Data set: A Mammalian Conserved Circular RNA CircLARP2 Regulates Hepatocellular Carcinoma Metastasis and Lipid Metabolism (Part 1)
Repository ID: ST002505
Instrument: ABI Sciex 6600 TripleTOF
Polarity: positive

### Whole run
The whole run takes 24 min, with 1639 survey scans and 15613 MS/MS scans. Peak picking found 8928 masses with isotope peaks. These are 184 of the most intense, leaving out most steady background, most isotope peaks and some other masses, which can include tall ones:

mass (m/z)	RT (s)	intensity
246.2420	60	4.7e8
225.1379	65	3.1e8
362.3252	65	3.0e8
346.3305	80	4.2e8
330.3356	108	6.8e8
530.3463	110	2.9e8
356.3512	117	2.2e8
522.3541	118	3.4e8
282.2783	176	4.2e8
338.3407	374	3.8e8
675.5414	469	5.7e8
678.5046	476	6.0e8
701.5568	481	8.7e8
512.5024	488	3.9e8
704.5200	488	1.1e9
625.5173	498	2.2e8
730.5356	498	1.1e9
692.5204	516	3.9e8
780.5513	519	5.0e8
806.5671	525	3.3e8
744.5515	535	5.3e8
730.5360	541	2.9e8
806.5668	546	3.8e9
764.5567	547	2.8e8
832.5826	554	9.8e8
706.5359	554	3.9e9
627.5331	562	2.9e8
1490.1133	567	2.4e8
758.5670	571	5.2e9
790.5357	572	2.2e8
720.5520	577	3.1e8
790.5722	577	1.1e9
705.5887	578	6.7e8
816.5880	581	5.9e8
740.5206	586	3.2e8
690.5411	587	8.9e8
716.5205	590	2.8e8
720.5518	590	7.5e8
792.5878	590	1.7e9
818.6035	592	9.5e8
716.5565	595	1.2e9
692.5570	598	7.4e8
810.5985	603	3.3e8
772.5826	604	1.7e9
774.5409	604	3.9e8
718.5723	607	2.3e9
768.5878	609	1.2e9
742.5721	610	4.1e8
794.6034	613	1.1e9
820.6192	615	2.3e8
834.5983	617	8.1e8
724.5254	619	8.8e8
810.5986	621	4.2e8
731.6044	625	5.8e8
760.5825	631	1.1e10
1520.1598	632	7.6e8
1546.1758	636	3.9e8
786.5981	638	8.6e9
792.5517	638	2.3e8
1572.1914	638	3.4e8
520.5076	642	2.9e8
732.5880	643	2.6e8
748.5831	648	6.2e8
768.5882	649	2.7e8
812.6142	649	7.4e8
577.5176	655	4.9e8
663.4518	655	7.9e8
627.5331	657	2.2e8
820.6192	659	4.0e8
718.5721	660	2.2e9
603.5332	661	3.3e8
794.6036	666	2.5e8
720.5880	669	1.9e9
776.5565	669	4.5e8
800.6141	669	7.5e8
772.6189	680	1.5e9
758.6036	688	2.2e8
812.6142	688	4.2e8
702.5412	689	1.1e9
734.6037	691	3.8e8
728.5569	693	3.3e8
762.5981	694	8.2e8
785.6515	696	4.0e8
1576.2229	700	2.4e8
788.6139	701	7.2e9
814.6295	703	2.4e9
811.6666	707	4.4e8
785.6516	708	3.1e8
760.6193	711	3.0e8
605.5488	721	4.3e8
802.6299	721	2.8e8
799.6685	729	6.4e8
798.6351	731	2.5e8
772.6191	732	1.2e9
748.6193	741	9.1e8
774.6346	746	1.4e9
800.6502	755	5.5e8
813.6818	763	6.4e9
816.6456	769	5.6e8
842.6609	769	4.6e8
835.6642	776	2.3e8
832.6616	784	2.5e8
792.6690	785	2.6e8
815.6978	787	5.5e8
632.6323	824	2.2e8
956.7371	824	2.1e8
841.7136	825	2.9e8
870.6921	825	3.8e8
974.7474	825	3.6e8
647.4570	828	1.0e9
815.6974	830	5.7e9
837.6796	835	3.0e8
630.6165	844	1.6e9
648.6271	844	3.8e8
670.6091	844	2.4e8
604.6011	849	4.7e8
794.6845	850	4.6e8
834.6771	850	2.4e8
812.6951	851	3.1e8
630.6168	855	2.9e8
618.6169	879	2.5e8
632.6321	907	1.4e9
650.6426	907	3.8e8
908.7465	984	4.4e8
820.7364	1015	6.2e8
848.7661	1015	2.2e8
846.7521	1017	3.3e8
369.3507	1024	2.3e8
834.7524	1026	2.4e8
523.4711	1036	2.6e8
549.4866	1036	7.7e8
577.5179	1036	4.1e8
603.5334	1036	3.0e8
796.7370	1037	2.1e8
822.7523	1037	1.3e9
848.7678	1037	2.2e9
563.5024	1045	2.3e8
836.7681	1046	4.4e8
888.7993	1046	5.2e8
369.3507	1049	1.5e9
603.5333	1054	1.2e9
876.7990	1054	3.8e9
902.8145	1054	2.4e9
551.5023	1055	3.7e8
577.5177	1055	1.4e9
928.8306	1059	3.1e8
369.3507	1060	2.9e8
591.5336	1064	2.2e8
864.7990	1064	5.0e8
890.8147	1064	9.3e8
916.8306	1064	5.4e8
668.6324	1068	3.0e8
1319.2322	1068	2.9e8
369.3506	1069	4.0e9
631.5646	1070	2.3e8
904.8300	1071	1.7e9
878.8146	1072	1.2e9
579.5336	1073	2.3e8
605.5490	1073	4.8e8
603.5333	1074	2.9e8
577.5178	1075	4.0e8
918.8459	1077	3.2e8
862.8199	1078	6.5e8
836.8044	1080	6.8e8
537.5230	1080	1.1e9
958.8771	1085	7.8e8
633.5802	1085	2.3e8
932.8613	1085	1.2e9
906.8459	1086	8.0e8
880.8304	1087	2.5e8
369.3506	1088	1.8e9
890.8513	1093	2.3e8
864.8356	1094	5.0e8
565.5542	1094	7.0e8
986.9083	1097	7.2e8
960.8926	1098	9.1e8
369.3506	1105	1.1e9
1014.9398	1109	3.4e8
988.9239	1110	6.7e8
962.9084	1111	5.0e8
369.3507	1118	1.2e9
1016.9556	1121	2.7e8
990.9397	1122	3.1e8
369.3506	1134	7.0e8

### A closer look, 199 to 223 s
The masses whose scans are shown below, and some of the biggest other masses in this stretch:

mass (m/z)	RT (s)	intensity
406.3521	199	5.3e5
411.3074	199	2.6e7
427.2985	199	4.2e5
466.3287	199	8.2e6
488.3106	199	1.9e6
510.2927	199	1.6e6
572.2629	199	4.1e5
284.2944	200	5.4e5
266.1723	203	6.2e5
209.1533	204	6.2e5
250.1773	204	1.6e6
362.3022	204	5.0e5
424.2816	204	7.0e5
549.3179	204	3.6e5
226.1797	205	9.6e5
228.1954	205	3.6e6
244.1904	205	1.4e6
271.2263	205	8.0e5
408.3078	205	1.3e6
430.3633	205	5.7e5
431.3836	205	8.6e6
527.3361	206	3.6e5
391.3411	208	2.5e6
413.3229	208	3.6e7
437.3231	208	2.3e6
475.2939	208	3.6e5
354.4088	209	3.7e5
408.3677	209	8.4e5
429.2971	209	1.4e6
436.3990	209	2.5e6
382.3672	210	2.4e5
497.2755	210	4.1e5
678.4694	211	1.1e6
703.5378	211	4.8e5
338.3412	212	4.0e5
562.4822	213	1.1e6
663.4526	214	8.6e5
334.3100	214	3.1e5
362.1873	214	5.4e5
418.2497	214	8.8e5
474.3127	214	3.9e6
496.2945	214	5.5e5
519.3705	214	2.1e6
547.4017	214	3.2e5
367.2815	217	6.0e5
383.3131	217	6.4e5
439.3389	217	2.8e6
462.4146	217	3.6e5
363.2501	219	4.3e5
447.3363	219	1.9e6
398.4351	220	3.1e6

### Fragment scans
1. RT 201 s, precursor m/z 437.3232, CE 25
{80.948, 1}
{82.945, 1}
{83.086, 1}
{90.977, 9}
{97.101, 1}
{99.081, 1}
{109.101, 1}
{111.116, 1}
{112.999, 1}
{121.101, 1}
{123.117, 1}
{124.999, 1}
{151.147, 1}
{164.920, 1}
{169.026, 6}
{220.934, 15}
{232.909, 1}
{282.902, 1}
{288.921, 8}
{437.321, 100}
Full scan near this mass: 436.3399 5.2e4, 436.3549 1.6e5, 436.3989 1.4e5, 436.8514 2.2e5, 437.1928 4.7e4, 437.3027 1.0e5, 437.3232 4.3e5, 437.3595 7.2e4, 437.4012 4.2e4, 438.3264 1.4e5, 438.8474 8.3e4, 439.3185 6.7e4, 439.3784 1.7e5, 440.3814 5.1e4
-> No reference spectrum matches. No formula scored well. Fragments with one fitting formula: 123.117 C9H15+, 97.101 C7H13+, 83.086 C6H11+. The spectrum may be mixed.

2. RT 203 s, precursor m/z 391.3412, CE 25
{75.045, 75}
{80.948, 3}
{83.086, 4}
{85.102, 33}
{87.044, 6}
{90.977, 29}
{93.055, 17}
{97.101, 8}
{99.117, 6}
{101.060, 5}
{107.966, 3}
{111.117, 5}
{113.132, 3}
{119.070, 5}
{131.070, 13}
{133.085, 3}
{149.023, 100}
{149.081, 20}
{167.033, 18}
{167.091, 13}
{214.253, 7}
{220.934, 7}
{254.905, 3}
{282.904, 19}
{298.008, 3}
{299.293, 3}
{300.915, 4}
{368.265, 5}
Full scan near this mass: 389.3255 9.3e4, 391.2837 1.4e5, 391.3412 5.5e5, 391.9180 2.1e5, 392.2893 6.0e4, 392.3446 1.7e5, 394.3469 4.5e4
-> Likely formula C22H46O5 ([M+H]+, ion C22H47O5+). Class: Glycerolipids.
Structure candidates for C22H46O5 [M+H]+, most likely first: CC(C)CCCC(C)CCCC(C)CCCOCC(O)COCC(O)CO, p=24% | 3-(3-hexadecoxy-2-hydroxypropoxy)propane-1,2-diol, CCCCCCCCCCCCCCCCOCC(O)COCC(O)CO, p=21% | 3-(2-hexadecoxy-3-hydroxypropoxy)propane-1,2-diol, CCCCCCCCCCCCCCCCOC(CO)COCC(O)CO, p=4% | other, p=51%

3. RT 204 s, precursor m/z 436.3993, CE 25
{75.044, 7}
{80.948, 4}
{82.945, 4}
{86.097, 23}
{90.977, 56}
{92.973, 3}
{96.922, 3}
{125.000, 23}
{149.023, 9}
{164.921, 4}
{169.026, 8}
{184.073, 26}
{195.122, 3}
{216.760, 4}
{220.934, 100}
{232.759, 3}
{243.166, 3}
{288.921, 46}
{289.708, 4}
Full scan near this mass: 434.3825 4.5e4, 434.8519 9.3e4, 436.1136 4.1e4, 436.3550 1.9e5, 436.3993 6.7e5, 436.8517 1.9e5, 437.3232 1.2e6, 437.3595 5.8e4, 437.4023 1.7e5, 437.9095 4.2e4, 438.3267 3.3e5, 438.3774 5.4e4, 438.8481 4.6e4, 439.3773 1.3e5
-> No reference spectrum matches. No formula scored well. Fragments with one fitting formula: 86.097 C5H12N+, 75.044 C3H7O2+.

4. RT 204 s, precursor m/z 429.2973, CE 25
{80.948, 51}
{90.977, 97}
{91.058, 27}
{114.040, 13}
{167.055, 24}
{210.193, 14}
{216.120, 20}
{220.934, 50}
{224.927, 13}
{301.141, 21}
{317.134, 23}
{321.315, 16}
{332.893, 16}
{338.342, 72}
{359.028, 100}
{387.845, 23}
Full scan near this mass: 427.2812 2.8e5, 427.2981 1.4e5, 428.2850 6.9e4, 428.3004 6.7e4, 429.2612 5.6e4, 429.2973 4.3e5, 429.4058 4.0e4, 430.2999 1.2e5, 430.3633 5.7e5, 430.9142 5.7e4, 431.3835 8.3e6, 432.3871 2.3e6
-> Comes out with scan 2, and the two masses fit one molecule, C22H46O5, as [M+H]+ there and [M+K]+ here. That would make the ion C22H46KO5+.

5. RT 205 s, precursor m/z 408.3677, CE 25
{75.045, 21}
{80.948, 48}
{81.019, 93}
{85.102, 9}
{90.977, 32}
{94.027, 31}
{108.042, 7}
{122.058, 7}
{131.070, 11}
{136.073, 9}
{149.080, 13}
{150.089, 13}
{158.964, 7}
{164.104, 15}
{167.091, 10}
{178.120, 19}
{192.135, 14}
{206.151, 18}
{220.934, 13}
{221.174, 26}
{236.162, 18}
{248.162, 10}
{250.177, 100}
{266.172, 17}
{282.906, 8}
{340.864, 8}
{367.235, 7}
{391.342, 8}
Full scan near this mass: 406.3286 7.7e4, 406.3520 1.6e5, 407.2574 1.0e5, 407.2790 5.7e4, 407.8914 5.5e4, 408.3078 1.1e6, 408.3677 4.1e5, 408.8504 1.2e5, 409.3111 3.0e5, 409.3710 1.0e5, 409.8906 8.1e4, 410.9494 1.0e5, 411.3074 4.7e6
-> Elutes with scan 2, and together they fit one molecule, C22H46O5, as [M+H]+ there and [M+NH4]+ here. That would make the ion C22H50NO5+.
Structure candidates for C22H46O5 [M+NH4]+, most likely first: 2-[2-[2-(2-tetradecoxyethoxy)ethoxy]ethoxy]ethanol, CCCCCCCCCCCCCCOCCOCCOCCOCCO, p=41% | other, p=59%

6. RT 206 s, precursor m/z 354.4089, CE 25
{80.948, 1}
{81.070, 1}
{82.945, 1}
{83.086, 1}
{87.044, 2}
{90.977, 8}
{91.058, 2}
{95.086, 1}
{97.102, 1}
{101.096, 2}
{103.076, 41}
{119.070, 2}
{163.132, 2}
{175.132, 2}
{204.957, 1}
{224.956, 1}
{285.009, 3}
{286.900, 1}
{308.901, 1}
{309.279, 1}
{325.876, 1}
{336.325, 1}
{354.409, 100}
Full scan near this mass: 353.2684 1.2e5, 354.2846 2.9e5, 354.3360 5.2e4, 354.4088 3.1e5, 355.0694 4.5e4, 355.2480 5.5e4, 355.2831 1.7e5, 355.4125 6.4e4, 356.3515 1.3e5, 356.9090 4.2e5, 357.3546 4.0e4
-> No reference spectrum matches. No formula scored well. Fragments with one fitting formula: 103.076 C5H11O2+, 87.044 C4H7O2+. The spectrum may be mixed.

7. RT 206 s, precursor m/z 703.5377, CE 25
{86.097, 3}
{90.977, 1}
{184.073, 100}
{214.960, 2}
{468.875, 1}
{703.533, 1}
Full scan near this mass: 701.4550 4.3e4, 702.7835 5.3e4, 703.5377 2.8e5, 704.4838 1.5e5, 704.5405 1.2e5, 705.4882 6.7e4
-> Tentatively the lipid PC O-30:3 (C38H72NO7P, [M+NH4]+).

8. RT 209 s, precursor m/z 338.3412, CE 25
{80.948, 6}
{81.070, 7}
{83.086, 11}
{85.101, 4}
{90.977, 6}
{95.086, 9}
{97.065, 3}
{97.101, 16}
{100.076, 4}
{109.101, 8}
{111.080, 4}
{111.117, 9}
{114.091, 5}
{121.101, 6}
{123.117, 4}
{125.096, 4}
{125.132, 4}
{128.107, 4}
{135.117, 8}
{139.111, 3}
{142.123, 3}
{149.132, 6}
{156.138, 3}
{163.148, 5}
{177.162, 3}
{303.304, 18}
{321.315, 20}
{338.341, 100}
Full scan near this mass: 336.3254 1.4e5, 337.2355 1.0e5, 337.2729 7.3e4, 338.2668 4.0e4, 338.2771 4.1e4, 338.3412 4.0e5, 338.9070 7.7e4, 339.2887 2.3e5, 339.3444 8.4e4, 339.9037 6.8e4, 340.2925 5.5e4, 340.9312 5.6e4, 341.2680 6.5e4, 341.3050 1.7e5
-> Likely formula C22H43NO ([M+H]+, ion C22H44NO+). Class: Fatty Acyls.

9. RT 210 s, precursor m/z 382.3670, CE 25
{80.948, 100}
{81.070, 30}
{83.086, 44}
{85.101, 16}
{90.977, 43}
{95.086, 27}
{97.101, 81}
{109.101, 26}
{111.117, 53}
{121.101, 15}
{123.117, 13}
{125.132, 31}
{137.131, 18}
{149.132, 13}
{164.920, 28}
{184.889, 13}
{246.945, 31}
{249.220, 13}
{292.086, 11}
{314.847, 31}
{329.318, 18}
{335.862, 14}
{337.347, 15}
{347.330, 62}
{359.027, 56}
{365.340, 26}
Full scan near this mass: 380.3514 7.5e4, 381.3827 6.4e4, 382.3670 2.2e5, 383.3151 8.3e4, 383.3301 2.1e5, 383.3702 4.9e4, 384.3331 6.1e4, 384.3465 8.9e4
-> Likely formula C24H44O2 ([M+NH4]+, ion C24H48NO2+).

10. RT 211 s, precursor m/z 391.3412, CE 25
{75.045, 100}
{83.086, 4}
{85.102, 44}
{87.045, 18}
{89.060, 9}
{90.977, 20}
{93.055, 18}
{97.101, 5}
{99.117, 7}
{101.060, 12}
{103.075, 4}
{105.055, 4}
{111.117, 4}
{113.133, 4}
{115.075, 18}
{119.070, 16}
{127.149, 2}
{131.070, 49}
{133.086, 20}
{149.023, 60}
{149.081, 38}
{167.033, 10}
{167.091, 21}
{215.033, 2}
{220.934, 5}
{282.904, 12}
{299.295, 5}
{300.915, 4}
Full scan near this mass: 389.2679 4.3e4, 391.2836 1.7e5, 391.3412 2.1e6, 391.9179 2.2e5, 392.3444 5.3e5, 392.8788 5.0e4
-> Likely formula C22H46O5 ([M+H]+, ion C22H47O5+). Class: Glycerolipids.
Structure candidates for C22H46O5 [M+H]+, most likely first: CC(C)CCCC(C)CCCC(C)CCCOCC(O)COCC(O)CO, p=24% | 3-(3-hexadecoxy-2-hydroxypropoxy)propane-1,2-diol, CCCCCCCCCCCCCCCCOCC(O)COCC(O)CO, p=21% | 3-(2-hexadecoxy-3-hydroxypropoxy)propane-1,2-diol, CCCCCCCCCCCCCCCCOC(CO)COCC(O)CO, p=4% | other, p=51%

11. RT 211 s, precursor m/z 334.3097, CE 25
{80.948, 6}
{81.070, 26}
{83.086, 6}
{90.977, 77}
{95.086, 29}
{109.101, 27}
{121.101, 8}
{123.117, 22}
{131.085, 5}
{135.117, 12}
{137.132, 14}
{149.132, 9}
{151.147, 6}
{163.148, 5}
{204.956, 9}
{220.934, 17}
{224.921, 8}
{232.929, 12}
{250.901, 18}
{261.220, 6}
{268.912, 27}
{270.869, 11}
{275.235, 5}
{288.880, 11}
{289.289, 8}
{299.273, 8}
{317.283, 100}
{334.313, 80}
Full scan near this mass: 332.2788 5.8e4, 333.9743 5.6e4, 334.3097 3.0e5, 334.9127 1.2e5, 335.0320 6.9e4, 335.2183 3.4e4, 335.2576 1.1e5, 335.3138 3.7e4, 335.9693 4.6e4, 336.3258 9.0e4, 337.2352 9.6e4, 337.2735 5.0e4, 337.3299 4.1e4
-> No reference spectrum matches. No formula scored well. Neutral losses: NH3 to 317.283. Fragments with one fitting formula: 137.132 C10H17+, 123.117 C9H15+, 109.101 C8H13+, 95.086 C7H11+, 81.070 C6H9+.

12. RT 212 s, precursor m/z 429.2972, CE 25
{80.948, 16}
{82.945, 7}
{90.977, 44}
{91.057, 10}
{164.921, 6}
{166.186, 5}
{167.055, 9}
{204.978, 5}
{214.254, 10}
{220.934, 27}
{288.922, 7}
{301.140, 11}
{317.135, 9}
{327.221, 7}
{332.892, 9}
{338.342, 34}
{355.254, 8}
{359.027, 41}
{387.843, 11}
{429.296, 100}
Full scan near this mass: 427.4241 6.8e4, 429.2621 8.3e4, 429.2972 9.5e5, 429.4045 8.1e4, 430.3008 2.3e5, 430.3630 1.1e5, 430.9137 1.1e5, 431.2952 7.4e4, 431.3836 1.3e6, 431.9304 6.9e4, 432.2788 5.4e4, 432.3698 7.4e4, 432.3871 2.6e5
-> Comes out with scan 2, and the two masses fit one molecule, C22H46O5, as [M+H]+ there and [M+K]+ here. That would make the ion C22H46KO5+.

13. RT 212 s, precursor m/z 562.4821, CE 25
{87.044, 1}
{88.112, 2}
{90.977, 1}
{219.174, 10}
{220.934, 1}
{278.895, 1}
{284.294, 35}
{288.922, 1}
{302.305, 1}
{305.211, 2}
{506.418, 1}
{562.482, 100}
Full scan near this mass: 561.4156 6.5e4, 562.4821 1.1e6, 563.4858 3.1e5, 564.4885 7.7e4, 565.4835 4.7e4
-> Level 4: C35H64NO4+.

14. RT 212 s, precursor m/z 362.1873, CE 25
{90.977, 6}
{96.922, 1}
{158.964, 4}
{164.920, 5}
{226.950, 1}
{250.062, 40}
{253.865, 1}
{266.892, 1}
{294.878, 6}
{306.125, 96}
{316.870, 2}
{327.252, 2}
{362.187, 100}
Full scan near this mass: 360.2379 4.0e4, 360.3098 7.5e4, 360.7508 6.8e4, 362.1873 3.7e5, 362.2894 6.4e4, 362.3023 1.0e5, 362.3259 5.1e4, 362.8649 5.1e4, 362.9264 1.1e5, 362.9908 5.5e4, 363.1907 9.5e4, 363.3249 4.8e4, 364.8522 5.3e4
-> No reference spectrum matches. Formula candidates: C20H29NO3P+, score 0.33. Neutral losses: C4H8 to 306.125.

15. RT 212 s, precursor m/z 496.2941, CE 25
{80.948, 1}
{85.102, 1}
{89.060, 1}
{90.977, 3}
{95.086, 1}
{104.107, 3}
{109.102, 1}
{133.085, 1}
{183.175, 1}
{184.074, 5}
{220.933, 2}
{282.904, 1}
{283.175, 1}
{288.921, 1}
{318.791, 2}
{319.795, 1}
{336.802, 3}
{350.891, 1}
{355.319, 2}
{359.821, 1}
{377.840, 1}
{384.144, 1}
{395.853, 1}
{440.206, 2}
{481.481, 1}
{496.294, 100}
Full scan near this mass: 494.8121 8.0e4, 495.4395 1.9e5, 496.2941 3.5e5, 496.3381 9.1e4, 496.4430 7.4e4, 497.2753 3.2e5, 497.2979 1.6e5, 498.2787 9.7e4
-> Tentative composition C28H44NNaO3P+. Another ion of the same compound would help confirm this.

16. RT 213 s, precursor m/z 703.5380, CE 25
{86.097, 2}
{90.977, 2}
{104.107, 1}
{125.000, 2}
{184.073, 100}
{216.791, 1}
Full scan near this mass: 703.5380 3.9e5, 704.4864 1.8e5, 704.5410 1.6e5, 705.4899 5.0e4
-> Tentatively the lipid SM 33:2;O3 (C38H75N2O7P, [M+H]+).

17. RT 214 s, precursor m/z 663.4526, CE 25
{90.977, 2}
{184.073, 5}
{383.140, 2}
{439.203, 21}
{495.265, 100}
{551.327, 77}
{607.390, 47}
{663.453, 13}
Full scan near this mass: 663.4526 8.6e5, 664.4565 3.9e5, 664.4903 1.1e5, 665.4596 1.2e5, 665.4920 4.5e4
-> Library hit: Tris(2,4-di-tert-butylphenyl)phosphate; C42H63O4P; [M+H]+; CC(C)(C)c1ccc(OP(=O)(Oc2ccc(C(C)(C)C)cc2C(C)(C)C)Oc2ccc(C(C)(C)C)cc2C(C)(C)C)c(C(C)(C)C)c1. Class: Organic phosphoric acids and derivatives.

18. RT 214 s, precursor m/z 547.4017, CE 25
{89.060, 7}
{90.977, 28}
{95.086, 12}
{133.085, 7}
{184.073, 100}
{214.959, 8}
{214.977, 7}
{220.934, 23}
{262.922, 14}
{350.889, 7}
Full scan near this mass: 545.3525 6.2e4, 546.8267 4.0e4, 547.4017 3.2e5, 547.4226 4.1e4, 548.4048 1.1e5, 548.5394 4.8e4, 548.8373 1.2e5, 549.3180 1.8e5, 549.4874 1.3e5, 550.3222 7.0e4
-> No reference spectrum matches. Formula candidates: C30H59O6S+, score 0.15. Fragments with one fitting formula: 95.086 C7H11+, 89.060 C4H9O2+.

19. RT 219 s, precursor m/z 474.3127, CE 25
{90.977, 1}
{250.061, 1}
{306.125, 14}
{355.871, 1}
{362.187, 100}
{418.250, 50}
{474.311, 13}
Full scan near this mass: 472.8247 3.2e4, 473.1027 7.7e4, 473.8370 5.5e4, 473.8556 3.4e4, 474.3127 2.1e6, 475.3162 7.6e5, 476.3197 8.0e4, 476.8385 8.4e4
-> Tentative composition C28H45NO3P+.
Structure candidates for C28H44NO3P [M+H]+, most likely first: CC(C)(C)c1ccc(OP(N)(=O)Oc2ccc(C(C)(C)C)cc2C(C)(C)C)c(C(C)(C)C)c1 (in silico), p=18% | other, p=82%

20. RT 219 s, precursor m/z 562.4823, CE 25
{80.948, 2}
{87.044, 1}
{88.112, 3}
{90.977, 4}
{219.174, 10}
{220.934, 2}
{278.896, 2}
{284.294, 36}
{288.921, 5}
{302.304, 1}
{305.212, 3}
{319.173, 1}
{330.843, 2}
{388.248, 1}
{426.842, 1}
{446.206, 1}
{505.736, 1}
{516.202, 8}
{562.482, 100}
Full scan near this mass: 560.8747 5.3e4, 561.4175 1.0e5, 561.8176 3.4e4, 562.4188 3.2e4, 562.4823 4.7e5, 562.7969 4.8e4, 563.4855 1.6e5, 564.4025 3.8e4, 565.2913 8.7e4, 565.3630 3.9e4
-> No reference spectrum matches. Formula candidates: C35H64NO4+, score 0.81. Fragments with one fitting formula: 88.112 C5H14N+.

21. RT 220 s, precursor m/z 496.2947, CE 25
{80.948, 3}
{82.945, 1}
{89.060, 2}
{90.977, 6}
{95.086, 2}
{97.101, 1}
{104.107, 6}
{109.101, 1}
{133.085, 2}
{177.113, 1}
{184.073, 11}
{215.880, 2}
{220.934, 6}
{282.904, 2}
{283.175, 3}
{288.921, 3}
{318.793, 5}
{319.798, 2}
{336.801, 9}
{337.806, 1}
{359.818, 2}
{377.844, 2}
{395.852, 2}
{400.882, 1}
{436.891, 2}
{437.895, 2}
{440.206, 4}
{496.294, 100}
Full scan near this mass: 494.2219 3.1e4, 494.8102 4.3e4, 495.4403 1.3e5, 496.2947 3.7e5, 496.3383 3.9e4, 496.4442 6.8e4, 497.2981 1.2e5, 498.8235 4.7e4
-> Tentative composition C28H44NNaO3P+. Another ion of the same compound would help confirm this.

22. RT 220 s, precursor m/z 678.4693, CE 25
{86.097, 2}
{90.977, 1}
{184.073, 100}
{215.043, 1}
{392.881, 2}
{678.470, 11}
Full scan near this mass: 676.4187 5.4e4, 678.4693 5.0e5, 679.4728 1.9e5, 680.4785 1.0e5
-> Tentative composition C35H69NO9P+. Class: Glycerophospholipids.

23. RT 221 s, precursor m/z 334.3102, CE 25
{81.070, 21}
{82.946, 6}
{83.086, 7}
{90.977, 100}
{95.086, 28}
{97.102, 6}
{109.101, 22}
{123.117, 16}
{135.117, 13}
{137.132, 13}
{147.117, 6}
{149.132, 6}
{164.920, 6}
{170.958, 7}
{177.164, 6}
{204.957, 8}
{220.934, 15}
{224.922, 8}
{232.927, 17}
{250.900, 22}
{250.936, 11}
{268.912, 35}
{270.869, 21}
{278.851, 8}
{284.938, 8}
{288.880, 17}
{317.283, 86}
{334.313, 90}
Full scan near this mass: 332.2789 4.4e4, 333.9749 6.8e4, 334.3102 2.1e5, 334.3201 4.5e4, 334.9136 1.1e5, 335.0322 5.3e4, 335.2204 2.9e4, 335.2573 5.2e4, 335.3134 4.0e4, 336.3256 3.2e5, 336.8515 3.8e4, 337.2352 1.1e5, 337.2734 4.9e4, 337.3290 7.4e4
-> Tentative composition C22H40NO+. The call may need more than this one scan.

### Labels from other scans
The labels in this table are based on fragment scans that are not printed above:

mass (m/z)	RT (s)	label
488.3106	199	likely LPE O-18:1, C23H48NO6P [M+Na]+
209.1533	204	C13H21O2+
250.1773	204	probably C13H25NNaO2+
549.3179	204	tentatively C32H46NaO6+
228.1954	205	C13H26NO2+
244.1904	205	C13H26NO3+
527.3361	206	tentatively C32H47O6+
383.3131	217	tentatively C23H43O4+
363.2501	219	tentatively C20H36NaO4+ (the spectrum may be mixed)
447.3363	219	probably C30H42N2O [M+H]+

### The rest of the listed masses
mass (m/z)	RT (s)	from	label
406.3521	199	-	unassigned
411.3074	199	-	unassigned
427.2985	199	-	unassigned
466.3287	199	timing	probably [M+H]+ of the molecule that gives 488.3106 (likely LPE O-18:1)
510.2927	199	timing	probably [M+2Na-H]+ of the molecule that gives 488.3106 (likely LPE O-18:1)
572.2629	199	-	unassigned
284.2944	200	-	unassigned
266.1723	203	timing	probably [M+Na]+ of the molecule that gives 244.1904 (C13H25NO3)
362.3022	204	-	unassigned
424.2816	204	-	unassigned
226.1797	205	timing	probably [M+H-H2O]+ of the molecule that gives 244.1904 (C13H25NO3)
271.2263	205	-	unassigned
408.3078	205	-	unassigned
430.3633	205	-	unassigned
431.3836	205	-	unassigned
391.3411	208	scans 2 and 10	probably C22H46O5 [M+H]+
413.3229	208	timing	probably [M+Na]+ of the molecule that gives 391.3411 (C22H46O5)
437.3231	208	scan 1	unassigned
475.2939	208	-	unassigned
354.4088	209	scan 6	unassigned
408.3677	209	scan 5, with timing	probably [M+NH4]+ of the molecule that gives 391.3411 (C22H46O5)
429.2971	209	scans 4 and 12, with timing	probably [M+K]+ of the molecule that gives 391.3411 (C22H46O5)
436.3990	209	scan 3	unassigned
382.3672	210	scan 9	probably C24H44O2 [M+NH4]+
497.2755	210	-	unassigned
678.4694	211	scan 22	tentatively C35H69NO9P+
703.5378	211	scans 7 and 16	tentatively PC O-30:3, C38H72NO7P [M+NH4]+
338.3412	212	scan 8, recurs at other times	probably C22H43NO [M+H]+ (perhaps background, or a peak's tail)
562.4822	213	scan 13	C35H64NO4+
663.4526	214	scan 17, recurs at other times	putatively Tris(2,4-di-tert-butylphenyl)phosphate, C42H63O4P [M+H]+, usually a lab contaminant (perhaps background, or a peak's tail)
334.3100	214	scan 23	tentatively C22H40NO+
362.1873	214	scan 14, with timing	probably an in-source fragment of the molecule that gives 474.3127 (tentatively C28H45NO3P+)
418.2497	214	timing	probably an in-source fragment of the molecule that gives 474.3127 (tentatively C28H45NO3P+)
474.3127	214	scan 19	tentatively C28H45NO3P+
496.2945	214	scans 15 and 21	tentatively C28H44NNaO3P+
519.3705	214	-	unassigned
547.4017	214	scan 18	unassigned
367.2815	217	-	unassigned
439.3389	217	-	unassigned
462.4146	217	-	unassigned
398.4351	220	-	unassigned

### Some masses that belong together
- At 199 s, 3 masses probably come from one molecule, likely LPE O-18:1 (C23H48NO6P): 488.3106 [M+Na]+, 466.3287 [M+H]+ and 510.2927 [M+2Na-H]+.
- At 205 s, 3 masses probably come from one molecule, C13H25NO3: 244.1904 [M+H]+, 266.1723 [M+Na]+ and 226.1797 [M+H-H2O]+.
- At 208 s, 4 masses probably come from one molecule, C22H46O5: 391.3411 [M+H]+, 413.3229 [M+Na]+, 408.3677 [M+NH4]+ and 429.2971 [M+K]+.